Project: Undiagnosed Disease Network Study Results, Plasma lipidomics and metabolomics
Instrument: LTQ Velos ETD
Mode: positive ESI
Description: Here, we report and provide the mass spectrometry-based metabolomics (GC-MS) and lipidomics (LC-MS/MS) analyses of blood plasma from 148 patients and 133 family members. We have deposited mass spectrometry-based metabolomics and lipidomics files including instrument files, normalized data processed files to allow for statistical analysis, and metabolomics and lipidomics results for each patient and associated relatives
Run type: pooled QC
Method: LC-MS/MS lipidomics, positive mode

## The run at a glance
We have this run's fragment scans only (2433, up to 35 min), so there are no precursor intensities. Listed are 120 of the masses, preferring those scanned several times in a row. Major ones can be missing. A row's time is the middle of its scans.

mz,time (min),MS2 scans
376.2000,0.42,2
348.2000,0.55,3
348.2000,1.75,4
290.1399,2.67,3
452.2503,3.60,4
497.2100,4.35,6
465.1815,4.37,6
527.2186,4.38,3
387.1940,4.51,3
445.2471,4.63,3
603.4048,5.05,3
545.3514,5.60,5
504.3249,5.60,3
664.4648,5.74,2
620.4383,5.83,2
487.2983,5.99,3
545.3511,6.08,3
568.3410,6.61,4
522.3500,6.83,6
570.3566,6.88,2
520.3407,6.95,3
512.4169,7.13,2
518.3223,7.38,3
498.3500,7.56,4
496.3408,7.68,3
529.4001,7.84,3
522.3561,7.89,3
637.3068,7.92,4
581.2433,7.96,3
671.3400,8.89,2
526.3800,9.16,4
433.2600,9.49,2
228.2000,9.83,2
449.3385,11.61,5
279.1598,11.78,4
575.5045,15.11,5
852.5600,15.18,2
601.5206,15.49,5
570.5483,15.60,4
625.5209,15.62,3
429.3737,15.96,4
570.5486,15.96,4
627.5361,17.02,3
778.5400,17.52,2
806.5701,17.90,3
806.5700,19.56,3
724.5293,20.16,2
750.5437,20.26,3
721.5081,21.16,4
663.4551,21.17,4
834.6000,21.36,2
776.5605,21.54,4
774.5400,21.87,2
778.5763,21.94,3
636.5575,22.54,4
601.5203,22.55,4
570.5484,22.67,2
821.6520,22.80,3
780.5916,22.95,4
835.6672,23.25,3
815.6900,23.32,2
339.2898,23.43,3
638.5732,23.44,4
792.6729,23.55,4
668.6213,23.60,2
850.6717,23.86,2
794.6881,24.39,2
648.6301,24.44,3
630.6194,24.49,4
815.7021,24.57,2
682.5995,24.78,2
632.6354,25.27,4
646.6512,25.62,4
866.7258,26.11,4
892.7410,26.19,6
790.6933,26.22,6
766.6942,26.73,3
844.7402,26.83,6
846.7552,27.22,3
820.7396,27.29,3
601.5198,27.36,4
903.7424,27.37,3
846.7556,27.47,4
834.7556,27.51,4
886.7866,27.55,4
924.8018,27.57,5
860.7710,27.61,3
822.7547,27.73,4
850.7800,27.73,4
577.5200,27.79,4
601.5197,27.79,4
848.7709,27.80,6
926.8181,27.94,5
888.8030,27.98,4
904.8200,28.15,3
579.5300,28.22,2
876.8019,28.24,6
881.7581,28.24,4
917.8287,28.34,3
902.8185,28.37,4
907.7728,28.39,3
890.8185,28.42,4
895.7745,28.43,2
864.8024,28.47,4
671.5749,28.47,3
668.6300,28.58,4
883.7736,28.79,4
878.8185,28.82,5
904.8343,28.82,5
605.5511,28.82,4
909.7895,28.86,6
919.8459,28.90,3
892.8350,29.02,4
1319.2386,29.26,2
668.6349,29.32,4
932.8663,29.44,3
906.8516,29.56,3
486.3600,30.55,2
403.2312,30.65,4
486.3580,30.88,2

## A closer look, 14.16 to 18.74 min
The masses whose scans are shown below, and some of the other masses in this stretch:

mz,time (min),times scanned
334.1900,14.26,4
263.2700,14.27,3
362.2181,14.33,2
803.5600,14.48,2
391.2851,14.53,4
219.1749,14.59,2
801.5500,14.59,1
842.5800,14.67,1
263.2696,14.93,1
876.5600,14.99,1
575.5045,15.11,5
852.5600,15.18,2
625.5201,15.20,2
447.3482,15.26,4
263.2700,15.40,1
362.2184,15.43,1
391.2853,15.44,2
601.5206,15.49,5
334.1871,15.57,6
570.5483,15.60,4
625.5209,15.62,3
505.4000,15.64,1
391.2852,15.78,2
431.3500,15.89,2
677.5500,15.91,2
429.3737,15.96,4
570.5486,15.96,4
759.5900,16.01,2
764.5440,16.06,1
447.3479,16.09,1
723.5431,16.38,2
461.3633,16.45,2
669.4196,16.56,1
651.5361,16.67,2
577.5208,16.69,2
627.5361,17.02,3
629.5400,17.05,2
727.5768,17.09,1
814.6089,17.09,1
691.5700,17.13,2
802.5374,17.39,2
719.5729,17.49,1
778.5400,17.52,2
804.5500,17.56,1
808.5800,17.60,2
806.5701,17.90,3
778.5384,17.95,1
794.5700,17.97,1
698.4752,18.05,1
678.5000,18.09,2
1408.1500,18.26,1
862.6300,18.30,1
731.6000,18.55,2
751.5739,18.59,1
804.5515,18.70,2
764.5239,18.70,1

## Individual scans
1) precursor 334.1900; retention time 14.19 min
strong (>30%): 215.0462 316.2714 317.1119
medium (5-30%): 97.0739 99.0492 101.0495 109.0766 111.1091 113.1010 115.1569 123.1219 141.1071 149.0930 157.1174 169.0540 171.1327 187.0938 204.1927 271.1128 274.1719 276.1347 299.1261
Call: Low-mass fragments fit 149.0930 C5H13N2O3+, 109.0766 C6H9N2+.

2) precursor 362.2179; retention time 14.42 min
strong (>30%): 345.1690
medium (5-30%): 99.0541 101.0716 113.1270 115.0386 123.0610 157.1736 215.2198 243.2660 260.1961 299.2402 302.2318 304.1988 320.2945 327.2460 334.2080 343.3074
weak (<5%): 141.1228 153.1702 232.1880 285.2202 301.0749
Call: The ion is C17H32NO7+. A better scan would help confirm this.

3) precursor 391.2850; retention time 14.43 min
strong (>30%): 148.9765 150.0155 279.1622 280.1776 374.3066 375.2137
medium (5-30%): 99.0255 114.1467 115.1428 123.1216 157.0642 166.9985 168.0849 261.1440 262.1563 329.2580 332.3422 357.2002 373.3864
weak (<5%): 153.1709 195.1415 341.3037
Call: Ion formula probably C24H39O4+. A better scan would help confirm this. Some main peaks are unassigned, so the spectrum may be mixed.

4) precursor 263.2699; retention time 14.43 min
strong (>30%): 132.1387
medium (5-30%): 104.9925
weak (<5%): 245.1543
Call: Ion formula probably C14H35N2O2+.
Fragment ions: 132.1387 C7H18NO+

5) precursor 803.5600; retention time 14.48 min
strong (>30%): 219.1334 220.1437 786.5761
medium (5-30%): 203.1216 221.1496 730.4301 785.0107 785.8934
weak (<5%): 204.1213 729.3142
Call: Ion formula probably C48H73N4O6+. The selected precursor is its M+2 isotope peak.

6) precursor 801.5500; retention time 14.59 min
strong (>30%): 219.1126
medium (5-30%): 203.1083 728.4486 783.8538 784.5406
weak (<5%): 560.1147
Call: [M+NH4]+ of C48H69N3O6; a weak lead is Irganox 3114, CC(C)(C)c1cc(Cn2c(=O)n(Cc3cc(C(C)(C)C)c(O)c(C(C)(C)C)c3)c(=O)n(Cc3cc(C(C)(C)C)c(O)c(C(C)(C)C)c3)c2=O)cc(C(C)(C)C)c1O or something close to it. A better scan would help confirm this.
Chance of each structure for C48H69N3O6 [M+NH4]+: 0.28 Irganox 3114, CC(C)(C)c1cc(Cn2c(=O)n(Cc3cc(C(C)(C)C)c(O)c(C(C)(C)C)c3)c(=O)n(Cc3cc(C(C)(C)C)c(O)c(C(C)(C)C)c3)c2=O)cc(C(C)(C)C)c1O; 0.72 other
Fragment ions: 219.1126 C12H15N2O2+

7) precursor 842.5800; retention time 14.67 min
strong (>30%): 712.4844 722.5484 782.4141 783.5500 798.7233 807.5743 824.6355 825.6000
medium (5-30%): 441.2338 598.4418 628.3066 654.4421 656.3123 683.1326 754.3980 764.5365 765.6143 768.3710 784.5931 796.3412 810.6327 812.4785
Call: Ion formula probably C50H76N5O6+. Another ion of the same compound would help confirm this.

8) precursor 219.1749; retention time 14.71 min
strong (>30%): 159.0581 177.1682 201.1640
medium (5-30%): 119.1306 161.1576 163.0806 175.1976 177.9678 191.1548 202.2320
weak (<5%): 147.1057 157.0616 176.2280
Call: Ion formula probably C15H23O+. Some main peaks are unassigned, so the spectrum may be mixed.

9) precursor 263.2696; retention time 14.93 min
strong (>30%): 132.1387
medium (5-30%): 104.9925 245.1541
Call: Ion formula probably C14H35N2O2+.
Fragment ions: 132.1387 C7H18NO+

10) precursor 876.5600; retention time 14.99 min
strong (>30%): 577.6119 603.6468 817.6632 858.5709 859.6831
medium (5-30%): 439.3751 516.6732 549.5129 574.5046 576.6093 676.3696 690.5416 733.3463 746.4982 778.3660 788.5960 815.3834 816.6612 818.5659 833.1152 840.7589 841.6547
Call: Ion formula probably C45H83NO13P+. A better scan would help confirm this.

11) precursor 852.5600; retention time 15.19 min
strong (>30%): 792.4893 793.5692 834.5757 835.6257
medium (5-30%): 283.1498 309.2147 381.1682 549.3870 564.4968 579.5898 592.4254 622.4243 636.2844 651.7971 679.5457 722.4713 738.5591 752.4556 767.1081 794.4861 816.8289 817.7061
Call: Ion formula probably C43H83NO13P+. Another ion of the same compound would help confirm this.

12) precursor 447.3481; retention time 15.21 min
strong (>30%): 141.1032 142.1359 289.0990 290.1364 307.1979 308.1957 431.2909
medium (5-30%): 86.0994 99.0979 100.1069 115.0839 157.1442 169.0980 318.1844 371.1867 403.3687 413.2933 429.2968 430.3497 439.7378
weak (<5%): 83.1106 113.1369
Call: Ion formula probably C28H47O4+. Some main peaks are unassigned, so the spectrum may be mixed.

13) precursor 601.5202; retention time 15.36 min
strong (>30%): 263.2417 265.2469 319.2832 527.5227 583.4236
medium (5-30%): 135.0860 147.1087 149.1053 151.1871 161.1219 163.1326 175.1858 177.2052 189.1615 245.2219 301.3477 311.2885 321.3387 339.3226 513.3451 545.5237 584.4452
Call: Ion formula probably C39H69O4+.

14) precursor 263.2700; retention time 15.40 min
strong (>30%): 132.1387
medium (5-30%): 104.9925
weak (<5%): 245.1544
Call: Ion formula probably C14H35N2O2+.
Fragment ions: 132.1387 C7H18NO+

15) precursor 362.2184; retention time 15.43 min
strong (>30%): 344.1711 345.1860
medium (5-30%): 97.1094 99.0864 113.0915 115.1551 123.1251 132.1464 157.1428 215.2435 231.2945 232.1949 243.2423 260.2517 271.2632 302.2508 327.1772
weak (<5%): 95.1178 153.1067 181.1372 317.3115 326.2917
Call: The ion is C17H32NO7+. A better scan would help confirm this. Some main peaks are unassigned, so the spectrum may be mixed.

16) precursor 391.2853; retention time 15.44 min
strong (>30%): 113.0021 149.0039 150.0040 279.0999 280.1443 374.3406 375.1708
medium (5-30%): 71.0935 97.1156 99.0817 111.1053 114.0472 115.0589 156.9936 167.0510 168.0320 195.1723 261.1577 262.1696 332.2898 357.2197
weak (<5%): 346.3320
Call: Ion formula probably C24H39O4+. A better scan would help confirm this. Some main peaks are unassigned, so the spectrum may be mixed.

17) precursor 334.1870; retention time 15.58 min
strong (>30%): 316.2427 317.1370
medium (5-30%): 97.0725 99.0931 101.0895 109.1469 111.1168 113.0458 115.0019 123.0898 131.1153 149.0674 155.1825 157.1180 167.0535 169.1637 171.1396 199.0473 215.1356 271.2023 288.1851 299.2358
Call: Ion formula probably C15H28NO7+. A better scan would help confirm this. Some main peaks are unassigned, so the spectrum may be mixed.

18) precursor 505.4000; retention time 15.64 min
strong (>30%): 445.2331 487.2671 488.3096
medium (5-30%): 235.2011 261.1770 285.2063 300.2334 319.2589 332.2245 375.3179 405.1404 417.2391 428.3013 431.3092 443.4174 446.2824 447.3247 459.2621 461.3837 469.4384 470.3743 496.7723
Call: Ion formula probably C30H53N2O4+. A better scan would help confirm this.

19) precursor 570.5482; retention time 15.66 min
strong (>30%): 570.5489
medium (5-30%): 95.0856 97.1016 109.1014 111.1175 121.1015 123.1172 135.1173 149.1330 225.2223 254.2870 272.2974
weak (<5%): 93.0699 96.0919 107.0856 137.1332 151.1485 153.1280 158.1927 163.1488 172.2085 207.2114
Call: Low-mass fragments fit 163.1488 C12H19+, 153.1280 C10H17O+, 151.1485 C11H19+, 149.1330 C11H17+, 137.1332 C10H17+, 135.1173 C10H15+, 123.1172 C9H15+, 121.1015 C9H13+, 111.1175 C8H15+, 109.1014 C8H13+, 107.0856 C8H11+, 97.1016 C7H13+, 95.0856 C7H11+, 93.0699 C7H9+.

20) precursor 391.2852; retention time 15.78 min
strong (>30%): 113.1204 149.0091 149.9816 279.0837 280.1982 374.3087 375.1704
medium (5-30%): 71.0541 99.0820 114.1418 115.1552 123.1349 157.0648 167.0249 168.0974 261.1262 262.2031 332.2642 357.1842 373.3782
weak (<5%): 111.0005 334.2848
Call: Ion formula probably C24H39O4+. A better scan would help confirm this. Some main peaks are unassigned, so the spectrum may be mixed.

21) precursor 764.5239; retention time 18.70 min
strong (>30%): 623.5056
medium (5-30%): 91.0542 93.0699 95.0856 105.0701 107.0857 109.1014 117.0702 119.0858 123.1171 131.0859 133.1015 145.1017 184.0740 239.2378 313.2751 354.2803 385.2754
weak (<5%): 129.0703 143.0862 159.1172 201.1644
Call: The ion is C43H75NO8P+.
Fragment ions: 91.0542 C7H7+; 93.0699 C7H9+; 95.0856 C7H11+; 105.0701 C8H9+; 107.0857 C8H11+; 109.1014 C8H13+; 117.0702 C9H9+; 119.0858 C9H11+; 123.1171 C9H15+; 129.0703 C10H9+; 131.0859 C10H11+; 133.1015 C10H13+; 143.0862 C11H11+; 145.1017 C11H13+; 159.1172 C12H15+; 184.0740 C5H15NO4P+; 201.1644 C15H21+; 239.2378 C16H31O+; 313.2751 C19H37O3+; 354.2803 C24H36NO+; 385.2754 C25H37O3+; 623.5056 C41H67O4+

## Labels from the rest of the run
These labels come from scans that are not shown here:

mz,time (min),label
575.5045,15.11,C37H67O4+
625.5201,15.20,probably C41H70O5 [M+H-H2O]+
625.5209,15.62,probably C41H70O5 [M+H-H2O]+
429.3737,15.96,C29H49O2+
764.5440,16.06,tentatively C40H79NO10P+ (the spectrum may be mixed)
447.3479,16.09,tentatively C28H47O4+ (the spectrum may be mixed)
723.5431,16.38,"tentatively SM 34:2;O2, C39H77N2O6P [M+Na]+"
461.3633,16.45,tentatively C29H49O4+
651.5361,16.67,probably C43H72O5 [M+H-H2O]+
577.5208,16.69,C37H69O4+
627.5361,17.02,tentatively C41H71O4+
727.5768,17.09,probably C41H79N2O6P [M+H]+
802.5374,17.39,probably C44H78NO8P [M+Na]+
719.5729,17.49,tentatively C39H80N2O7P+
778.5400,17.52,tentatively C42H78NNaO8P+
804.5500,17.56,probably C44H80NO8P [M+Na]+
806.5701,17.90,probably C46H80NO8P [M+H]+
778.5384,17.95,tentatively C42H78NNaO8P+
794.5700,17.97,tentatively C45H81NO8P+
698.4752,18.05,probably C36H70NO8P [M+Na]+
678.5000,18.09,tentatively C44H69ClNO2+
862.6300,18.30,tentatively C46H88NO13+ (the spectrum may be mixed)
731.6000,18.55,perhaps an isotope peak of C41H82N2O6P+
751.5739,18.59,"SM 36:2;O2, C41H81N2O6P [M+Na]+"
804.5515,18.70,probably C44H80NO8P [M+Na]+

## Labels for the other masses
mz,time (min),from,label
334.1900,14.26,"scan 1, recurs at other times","unlabelled (perhaps background, or a peak's tail)"
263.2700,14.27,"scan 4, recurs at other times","tentatively C14H35N2O2+ (perhaps background, or a peak's tail)"
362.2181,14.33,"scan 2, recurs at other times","probably C17H32NO7+ (perhaps background, or a peak's tail)"
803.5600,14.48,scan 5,perhaps an isotope peak of C48H73N4O6+
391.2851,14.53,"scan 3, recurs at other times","tentatively C24H39O4+ (the spectrum may be mixed) (perhaps background, or a peak's tail)"
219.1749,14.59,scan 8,tentatively C15H23O+ (the spectrum may be mixed)
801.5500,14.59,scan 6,"tentatively Irganox 3114 or an isomer, C48H69N3O6 [M+NH4]+, usually a lab contaminant"
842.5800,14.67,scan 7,tentatively C50H76N5O6+
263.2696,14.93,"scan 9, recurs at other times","tentatively C14H35N2O2+ (perhaps background, or a peak's tail)"
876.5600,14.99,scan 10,tentatively C45H83NO13P+
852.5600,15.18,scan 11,tentatively C43H83NO13P+
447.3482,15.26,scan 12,tentatively C28H47O4+ (the spectrum may be mixed)
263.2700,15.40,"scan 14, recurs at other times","tentatively C14H35N2O2+ (perhaps background, or a peak's tail)"
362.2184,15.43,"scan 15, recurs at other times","probably C17H32NO7+ (the spectrum may be mixed) (perhaps background, or a peak's tail)"
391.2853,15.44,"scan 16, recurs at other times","tentatively C24H39O4+ (the spectrum may be mixed) (perhaps background, or a peak's tail)"
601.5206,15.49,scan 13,tentatively C39H69O4+
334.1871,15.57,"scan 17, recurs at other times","tentatively C15H28NO7+ (the spectrum may be mixed) (perhaps background, or a peak's tail)"
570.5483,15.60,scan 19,unlabelled
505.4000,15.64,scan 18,tentatively C30H53N2O4+
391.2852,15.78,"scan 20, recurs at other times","tentatively C24H39O4+ (the spectrum may be mixed) (perhaps background, or a peak's tail)"
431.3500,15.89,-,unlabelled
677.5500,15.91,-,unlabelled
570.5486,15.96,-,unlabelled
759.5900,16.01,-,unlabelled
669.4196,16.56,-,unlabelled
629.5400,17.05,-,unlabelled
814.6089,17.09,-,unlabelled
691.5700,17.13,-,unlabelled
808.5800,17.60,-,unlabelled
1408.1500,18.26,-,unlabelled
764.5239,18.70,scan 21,C43H75NO8P+